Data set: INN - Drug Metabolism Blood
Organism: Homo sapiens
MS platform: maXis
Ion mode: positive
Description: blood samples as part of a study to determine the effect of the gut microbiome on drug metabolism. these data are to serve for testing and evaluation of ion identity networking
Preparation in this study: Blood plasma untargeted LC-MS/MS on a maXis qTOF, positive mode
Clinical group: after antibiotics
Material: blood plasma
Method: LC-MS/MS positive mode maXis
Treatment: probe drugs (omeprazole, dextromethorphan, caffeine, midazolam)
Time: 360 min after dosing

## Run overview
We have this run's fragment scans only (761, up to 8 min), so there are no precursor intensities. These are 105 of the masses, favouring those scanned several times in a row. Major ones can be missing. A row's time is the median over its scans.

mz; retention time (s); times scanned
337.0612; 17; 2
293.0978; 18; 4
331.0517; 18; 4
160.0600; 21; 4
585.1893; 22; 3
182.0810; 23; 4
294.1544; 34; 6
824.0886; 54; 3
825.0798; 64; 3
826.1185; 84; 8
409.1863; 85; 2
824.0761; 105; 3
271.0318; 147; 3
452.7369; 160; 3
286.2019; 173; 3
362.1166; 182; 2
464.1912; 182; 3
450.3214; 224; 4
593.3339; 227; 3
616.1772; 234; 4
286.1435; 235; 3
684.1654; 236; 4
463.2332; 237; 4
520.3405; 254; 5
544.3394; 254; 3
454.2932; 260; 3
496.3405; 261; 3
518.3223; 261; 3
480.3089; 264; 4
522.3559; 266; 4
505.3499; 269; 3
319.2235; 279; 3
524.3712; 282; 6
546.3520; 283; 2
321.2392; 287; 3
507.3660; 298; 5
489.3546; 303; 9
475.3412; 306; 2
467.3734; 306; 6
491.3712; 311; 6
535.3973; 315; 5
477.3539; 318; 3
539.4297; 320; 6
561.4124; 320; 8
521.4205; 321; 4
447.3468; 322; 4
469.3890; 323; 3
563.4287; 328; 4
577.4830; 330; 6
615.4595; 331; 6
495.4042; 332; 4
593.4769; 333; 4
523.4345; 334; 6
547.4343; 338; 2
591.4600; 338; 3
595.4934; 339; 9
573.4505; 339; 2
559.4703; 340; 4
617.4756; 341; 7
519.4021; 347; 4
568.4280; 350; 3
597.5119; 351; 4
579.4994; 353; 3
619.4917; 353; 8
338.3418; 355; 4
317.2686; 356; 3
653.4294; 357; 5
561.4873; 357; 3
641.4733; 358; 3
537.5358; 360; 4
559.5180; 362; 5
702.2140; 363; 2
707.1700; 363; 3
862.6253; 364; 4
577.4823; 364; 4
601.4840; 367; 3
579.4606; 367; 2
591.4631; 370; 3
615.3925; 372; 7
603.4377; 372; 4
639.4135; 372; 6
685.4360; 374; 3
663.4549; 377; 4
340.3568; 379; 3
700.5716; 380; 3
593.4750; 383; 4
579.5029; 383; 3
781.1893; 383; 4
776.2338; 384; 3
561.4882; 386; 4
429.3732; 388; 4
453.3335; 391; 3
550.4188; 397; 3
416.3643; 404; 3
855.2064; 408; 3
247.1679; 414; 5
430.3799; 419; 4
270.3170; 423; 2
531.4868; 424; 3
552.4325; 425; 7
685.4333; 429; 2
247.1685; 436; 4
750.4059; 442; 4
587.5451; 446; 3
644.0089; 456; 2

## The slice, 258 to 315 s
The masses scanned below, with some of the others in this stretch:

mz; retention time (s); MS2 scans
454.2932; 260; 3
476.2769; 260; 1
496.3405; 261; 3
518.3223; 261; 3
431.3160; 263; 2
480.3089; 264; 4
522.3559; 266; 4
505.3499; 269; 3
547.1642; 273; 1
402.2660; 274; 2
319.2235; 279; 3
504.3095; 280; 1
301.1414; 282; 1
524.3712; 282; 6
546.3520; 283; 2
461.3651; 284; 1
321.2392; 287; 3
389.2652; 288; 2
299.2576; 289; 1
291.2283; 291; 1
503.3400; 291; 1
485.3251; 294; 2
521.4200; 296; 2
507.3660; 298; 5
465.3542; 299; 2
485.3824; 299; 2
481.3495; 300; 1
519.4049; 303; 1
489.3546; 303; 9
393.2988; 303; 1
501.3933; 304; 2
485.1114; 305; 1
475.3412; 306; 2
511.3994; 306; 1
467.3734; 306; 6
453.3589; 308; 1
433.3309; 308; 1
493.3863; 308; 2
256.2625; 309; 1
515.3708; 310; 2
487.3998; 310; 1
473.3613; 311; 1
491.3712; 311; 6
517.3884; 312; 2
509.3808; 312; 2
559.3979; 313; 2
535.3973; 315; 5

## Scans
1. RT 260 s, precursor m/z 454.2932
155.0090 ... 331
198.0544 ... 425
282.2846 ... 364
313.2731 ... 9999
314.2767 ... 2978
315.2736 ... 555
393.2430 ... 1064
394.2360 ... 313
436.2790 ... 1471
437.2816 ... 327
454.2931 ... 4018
Lipid: LPE 16:0 (C21H44NO7P, [M+H]+).
Assigned peaks: 313.2731 C19H37O3+; 393.2430 C19H38O6P+ (C2H7NO lost); 436.2790 C21H43NO6P+ (H2O lost); 454.2931 precursor

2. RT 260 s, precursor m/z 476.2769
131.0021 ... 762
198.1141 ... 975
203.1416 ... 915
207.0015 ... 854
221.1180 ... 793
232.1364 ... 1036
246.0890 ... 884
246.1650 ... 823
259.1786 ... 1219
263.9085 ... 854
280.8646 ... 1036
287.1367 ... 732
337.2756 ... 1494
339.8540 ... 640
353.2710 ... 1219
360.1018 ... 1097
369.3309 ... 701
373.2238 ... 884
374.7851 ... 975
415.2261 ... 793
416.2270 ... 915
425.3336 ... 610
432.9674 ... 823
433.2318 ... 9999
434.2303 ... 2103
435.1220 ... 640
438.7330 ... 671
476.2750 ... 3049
Elutes with scan 1, and together they fit one molecule, C21H44NO7P, as [M+H]+ there and [M+Na]+ here. Probably LPE 16:0, C21H44NO7P, as [M+Na]+. (p = 0.82).
Assigned peaks: 221.1180 C13H17O3+; 287.1367 C12H25NaO4P+; 415.2261 C19H37NaO6P+ (C2H7NO lost); 433.2318 C19H39NaO7P+ (C2H5N lost); 434.2303 C18H38NNaO7P+ (C3H6 lost); 476.2750 precursor

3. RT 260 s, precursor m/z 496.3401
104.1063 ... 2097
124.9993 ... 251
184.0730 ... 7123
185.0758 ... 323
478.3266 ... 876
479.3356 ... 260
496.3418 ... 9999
lysophosphatidylcholine; LPC 16:0; C24H50NO7P; [M+H]+.
Assigned peaks: 104.1063 C5H14NO+; 184.0730 C5H15NO4P+; 478.3266 C24H49NO6P+ (H2O lost); 496.3418 precursor

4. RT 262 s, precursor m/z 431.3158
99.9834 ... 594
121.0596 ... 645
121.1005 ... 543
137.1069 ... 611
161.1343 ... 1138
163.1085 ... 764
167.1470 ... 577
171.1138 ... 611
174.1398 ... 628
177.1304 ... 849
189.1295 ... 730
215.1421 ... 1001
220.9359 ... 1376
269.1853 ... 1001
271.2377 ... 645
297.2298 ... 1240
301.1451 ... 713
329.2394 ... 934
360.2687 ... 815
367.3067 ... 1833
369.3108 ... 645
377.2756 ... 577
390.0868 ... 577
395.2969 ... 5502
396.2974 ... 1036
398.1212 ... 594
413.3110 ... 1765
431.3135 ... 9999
Best ion formula, uncertain: C27H43O4+.

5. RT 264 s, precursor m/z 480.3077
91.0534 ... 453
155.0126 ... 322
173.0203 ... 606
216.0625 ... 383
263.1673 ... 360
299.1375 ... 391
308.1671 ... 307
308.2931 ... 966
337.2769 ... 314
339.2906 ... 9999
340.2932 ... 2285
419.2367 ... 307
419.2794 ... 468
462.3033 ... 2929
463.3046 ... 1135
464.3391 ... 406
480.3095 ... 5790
Fragments are those of a lysophosphatidylethanolamine. Mass fits LPE 18:1, C23H46NO7P, as [M+H]+. The chain is known only by its carbons and double bonds.
Assigned peaks: 91.0534 C7H7+; 173.0203 C3H10O6P+; 308.2931 C20H38NO+; 339.2906 C21H39O3+; 462.3033 C23H45NO6P+ (H2O lost); 480.3095 precursor

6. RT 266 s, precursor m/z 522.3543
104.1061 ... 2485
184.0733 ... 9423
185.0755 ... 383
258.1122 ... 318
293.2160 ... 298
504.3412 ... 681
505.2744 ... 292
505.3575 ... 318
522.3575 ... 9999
Fragments are those of a lysophosphatidylcholine. Mass fits LPC 18:1, C26H52NO7P, as [M+H]+. Double-bond position and branching are not determined.
Assigned peaks: 104.1061 C5H14NO+; 184.0733 C5H15NO4P+; 504.3412 C26H51NO6P+ (H2O lost); 522.3575 precursor

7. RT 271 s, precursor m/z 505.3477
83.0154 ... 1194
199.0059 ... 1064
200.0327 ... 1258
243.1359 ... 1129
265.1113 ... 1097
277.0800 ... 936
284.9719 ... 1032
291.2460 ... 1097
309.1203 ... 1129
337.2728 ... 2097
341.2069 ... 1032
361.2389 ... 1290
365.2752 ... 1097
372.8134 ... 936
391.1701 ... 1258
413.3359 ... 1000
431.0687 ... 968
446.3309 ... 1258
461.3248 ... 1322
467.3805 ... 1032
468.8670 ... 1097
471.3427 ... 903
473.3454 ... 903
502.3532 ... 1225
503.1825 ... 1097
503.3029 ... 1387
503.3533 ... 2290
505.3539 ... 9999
Best ion formula, uncertain: C28H50NaO6+. A better scan would help confirm this.

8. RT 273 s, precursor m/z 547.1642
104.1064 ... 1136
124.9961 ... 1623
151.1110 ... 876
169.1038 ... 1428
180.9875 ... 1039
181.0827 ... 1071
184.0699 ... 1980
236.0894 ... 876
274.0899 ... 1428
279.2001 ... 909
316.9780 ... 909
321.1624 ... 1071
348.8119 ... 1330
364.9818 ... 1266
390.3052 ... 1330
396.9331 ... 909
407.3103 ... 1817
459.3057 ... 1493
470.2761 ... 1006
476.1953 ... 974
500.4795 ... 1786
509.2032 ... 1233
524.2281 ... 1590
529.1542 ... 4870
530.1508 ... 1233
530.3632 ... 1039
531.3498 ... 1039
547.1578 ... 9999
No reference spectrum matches. Formula: undetermined. Losses from the precursor: H2O to 529.1542. Low-mass fragments fit 104.1064 C5H14NO+. Commonly read as 104.1064 (choline), though other structures fit.

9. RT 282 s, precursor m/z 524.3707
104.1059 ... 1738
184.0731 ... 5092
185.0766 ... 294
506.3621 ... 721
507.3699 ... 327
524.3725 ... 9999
LPC 18:0, C26H54NO7P, [M+H]+; lysophosphatidylcholine by its class-specific fragments. The spectrum gives chain length, not branching or attachment site.
Assigned peaks: 104.1059 C5H14NO+; 184.0731 C5H15NO4P+; 506.3621 C26H53NO6P+ (H2O lost); 524.3725 precursor

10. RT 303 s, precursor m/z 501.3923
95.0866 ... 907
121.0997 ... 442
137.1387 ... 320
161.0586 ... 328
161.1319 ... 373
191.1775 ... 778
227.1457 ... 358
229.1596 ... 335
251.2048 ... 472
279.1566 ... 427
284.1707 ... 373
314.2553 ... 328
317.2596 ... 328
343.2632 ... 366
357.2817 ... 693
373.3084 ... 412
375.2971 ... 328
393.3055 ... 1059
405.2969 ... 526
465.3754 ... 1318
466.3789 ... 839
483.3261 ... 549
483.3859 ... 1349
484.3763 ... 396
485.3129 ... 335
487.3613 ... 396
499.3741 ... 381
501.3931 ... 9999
Best ion formula, uncertain: C32H53O4+. A better scan would help confirm this. (p = 0.80).
Assigned peaks: 95.0866 C7H11+; 121.0997 C9H13+; 161.0586 C10H9O2+; 161.1319 C12H17+; 191.1775 C14H23+; 227.1457 C16H19O+; 229.1596 C16H21O+; 279.1566 C16H23O4+; 343.2632 C23H35O2+; 357.2817 C24H37O2+; 373.3084 C25H41O2+; 405.2969 C25H41O4+ (C7H12 lost); 465.3754 C32H49O2+ (2 H2O lost); 483.3859 C32H51O3+ (H2O lost); 501.3931 precursor

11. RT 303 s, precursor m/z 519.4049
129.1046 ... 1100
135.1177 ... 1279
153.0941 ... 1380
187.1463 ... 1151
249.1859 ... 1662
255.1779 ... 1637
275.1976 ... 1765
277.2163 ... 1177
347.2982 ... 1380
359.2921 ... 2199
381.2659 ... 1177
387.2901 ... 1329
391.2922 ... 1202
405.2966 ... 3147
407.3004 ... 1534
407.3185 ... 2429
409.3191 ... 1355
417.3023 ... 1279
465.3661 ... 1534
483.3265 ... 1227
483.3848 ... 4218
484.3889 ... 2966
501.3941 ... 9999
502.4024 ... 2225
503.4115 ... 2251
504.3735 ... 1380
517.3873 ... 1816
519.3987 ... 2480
Best ion formula, uncertain: C32H55O5+. (p = 0.58).
Assigned peaks: 135.1177 C10H15+; 187.1463 C14H19+; 249.1859 C16H25O2+; 275.1976 C18H27O2+; 277.2163 C18H29O2+; 347.2982 C23H39O2+; 359.2921 C24H39O2+; 381.2659 C22H37O5+; 387.2901 C25H39O3+; 405.2966 C25H41O4+; 407.3185 C25H43O4+; 417.3023 C26H41O4+; 483.3848 C32H51O3+ (2 H2O lost); 501.3941 C32H53O4+ (H2O lost); 519.3987 precursor

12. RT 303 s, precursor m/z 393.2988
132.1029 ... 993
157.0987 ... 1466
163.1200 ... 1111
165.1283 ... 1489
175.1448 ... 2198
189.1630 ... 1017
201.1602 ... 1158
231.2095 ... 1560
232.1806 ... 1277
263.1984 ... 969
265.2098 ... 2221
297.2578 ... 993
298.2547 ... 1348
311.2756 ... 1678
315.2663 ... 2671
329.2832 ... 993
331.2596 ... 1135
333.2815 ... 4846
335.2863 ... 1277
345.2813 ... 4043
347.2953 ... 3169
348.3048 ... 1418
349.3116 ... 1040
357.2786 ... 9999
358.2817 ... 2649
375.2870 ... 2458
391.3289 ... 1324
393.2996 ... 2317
Best ion formula, uncertain: C24H41O4+. (p = 0.86).
Assigned peaks: 165.1283 C11H17O+; 189.1630 C14H21+; 231.2095 C17H27+; 263.1984 C17H27O2+; 297.2578 C22H33+; 311.2756 C23H35+; 315.2663 C22H35O+ (C2H6O3 lost); 329.2832 C23H37O+ (CH2O2 + H2O lost); 331.2596 C22H35O2+ (C2H6O2 lost); 333.2815 C22H37O2+ (C2H4O2 lost); 345.2813 C23H37O2+ (CH4O2 lost); 347.2953 C23H39O2+ (CH2O2 lost); 349.3116 C23H41O2+ (CO2 lost); 357.2786 C24H37O2+ (2 H2O lost); 375.2870 C24H39O3+ (H2O lost); 393.2996 precursor

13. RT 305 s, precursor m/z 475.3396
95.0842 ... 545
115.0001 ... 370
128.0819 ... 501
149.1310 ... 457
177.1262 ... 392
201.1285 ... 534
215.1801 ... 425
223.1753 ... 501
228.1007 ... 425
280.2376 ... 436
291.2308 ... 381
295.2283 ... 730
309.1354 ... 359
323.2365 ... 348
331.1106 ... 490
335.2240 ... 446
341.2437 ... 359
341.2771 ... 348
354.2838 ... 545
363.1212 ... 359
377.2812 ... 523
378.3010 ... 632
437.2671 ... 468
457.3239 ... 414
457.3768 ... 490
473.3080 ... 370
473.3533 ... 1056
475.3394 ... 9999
Best ion formula, uncertain: C29H47O5+. A better scan would help confirm this.

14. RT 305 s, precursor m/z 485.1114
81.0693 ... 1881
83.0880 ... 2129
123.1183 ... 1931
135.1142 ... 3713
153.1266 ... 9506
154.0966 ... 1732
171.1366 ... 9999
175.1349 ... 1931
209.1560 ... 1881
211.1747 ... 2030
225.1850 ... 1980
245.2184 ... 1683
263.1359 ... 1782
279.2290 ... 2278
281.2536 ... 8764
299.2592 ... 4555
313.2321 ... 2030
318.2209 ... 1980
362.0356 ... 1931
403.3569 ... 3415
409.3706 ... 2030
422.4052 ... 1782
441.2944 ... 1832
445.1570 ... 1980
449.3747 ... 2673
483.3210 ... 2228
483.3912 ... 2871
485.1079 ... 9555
Best ion formula, uncertain: C23H21F3N2NaO3S+. This ion alone may not settle the call.

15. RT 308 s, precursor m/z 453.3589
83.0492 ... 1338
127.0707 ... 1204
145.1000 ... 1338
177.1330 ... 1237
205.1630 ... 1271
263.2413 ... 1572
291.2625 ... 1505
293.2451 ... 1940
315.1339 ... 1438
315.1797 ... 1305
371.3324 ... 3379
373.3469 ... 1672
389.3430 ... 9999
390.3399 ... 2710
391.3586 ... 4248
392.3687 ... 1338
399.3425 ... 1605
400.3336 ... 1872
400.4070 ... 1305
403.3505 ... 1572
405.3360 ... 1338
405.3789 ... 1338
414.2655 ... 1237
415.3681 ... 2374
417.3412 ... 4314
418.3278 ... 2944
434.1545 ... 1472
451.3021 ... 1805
Best ion formula, uncertain: C27H49O5+. A better scan would help confirm this.

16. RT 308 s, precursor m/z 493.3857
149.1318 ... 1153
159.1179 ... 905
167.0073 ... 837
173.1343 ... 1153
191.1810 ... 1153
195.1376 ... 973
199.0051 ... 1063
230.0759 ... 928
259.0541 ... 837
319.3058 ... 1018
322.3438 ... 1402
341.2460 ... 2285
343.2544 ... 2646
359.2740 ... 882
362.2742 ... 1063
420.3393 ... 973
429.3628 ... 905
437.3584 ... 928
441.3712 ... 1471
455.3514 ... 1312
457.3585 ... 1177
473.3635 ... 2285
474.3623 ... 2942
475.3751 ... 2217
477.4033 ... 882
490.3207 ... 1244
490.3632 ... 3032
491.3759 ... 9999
Best ion formula, uncertain: C30H53O5+. A better scan would help confirm this.

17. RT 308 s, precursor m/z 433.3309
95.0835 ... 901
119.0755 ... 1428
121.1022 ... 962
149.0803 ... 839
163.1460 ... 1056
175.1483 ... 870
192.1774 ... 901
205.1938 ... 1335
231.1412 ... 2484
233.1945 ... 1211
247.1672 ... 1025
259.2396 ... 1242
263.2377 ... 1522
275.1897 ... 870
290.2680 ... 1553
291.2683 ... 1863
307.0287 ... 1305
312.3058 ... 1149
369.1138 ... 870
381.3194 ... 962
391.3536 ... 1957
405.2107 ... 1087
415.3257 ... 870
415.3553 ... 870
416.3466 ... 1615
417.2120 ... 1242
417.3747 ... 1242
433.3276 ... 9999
Best ion formula, uncertain: C27H45O4+.

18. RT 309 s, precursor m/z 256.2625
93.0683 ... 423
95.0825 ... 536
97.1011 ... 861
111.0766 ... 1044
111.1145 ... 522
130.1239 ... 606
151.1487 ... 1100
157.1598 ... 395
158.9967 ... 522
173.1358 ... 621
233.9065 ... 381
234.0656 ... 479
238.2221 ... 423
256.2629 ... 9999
Best ion formula, uncertain: C16H34NO+. A better scan would help confirm this.

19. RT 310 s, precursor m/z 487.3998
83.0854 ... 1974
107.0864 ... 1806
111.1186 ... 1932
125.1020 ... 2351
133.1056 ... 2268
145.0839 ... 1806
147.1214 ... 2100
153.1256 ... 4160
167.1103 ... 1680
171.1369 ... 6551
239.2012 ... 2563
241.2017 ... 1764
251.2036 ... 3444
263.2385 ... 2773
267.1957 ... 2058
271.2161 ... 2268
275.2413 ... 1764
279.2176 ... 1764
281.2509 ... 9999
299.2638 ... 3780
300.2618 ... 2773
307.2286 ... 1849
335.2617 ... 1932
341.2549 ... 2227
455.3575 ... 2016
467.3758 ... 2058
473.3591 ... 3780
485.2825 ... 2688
Best ion formula, uncertain: C28H55O6+.

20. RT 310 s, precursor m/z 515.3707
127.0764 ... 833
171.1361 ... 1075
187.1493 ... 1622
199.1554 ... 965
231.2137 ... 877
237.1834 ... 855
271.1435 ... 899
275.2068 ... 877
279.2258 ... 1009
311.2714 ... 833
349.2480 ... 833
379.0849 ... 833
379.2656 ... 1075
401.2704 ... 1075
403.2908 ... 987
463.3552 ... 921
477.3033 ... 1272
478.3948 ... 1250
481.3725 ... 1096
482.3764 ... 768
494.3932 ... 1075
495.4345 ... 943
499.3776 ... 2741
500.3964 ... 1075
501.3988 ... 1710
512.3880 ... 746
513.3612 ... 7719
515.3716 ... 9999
Best ion formula, uncertain: C30H52NaO5+. This ion alone may not settle the call.

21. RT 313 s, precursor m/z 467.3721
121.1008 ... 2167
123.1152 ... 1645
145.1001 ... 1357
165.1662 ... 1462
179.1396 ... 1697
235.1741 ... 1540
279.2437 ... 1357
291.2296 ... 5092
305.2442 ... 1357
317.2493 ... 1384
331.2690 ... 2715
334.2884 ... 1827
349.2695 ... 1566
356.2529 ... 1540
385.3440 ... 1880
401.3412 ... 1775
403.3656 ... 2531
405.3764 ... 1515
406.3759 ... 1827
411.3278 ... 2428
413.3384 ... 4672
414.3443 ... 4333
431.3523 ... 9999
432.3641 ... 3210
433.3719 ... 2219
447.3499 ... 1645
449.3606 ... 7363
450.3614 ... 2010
Best ion formula, uncertain: C28H51O5+. (p = 0.55).
Assigned peaks: 121.1008 C9H13+; 123.1152 C9H15+; 145.1001 C11H13+; 291.2296 C19H31O2+; 305.2442 C20H33O2+; 385.3440 C27H45O+; 401.3412 C27H45O2+; 405.3764 C27H49O2+ (CH2O3 lost); 413.3384 C28H45O2+ (3 H2O lost); 431.3523 C28H47O3+ (2 H2O lost); 449.3606 C28H49O4+ (H2O lost)

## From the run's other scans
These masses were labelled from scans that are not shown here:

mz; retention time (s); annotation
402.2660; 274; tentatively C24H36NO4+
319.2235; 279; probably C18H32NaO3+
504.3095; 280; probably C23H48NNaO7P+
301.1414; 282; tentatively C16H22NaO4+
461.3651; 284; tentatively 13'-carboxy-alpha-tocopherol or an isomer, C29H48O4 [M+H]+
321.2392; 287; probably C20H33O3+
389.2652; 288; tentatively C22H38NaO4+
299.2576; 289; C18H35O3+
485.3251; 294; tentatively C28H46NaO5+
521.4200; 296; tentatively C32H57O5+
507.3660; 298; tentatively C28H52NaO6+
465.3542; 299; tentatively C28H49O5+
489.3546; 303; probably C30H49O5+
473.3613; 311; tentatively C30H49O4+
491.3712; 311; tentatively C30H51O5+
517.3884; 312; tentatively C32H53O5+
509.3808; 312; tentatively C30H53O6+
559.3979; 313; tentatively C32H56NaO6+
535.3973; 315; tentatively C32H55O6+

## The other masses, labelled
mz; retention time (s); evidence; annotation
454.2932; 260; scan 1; LPE 16:0, C21H44NO7P [M+H]+
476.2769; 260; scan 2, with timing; probably [M+Na]+ of the molecule that gives 454.2932 (LPE 16:0)
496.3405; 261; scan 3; LPC 16:0, C24H50NO7P [M+H]+
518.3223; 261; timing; probably [M+Na]+ of the molecule that gives 496.3405 (LPC 16:0)
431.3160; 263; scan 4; tentatively C27H43O4+
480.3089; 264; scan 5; LPE 18:1, C23H46NO7P [M+H]+
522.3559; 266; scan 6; LPC 18:1, C26H52NO7P [M+H]+
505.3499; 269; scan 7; tentatively C28H50NaO6+
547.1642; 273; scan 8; unassigned
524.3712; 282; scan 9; LPC 18:0, C26H54NO7P [M+H]+
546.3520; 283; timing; probably [M+Na]+ of the molecule that gives 524.3712 (LPC 18:0)
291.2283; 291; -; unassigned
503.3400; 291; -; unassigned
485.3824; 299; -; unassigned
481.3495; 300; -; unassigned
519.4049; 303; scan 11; tentatively C32H55O5+
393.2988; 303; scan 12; tentatively C24H41O4+
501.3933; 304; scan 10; tentatively C32H53O4+
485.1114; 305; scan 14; tentatively C23H21F3N2NaO3S+
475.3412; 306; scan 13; tentatively C29H47O5+
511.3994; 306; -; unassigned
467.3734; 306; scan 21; tentatively C28H51O5+
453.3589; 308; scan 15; tentatively C27H49O5+
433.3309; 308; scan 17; tentatively C27H45O4+
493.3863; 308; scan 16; tentatively C30H53O5+
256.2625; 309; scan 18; tentatively C16H34NO+
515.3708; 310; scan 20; tentatively C30H52NaO5+
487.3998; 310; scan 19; tentatively C28H55O6+

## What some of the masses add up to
- At 260 s, 2 masses probably come from one molecule, LPE 16:0 (C21H44NO7P): 454.2932 [M+H]+ and 476.2769 [M+Na]+.
- At 261 s, 2 masses probably come from one molecule, LPC 16:0 (C24H50NO7P): 496.3405 [M+H]+ and 518.3223 [M+Na]+.
- At 282 s, 2 masses probably come from one molecule, LPC 18:0 (C26H54NO7P): 524.3712 [M+H]+ and 546.3520 [M+Na]+.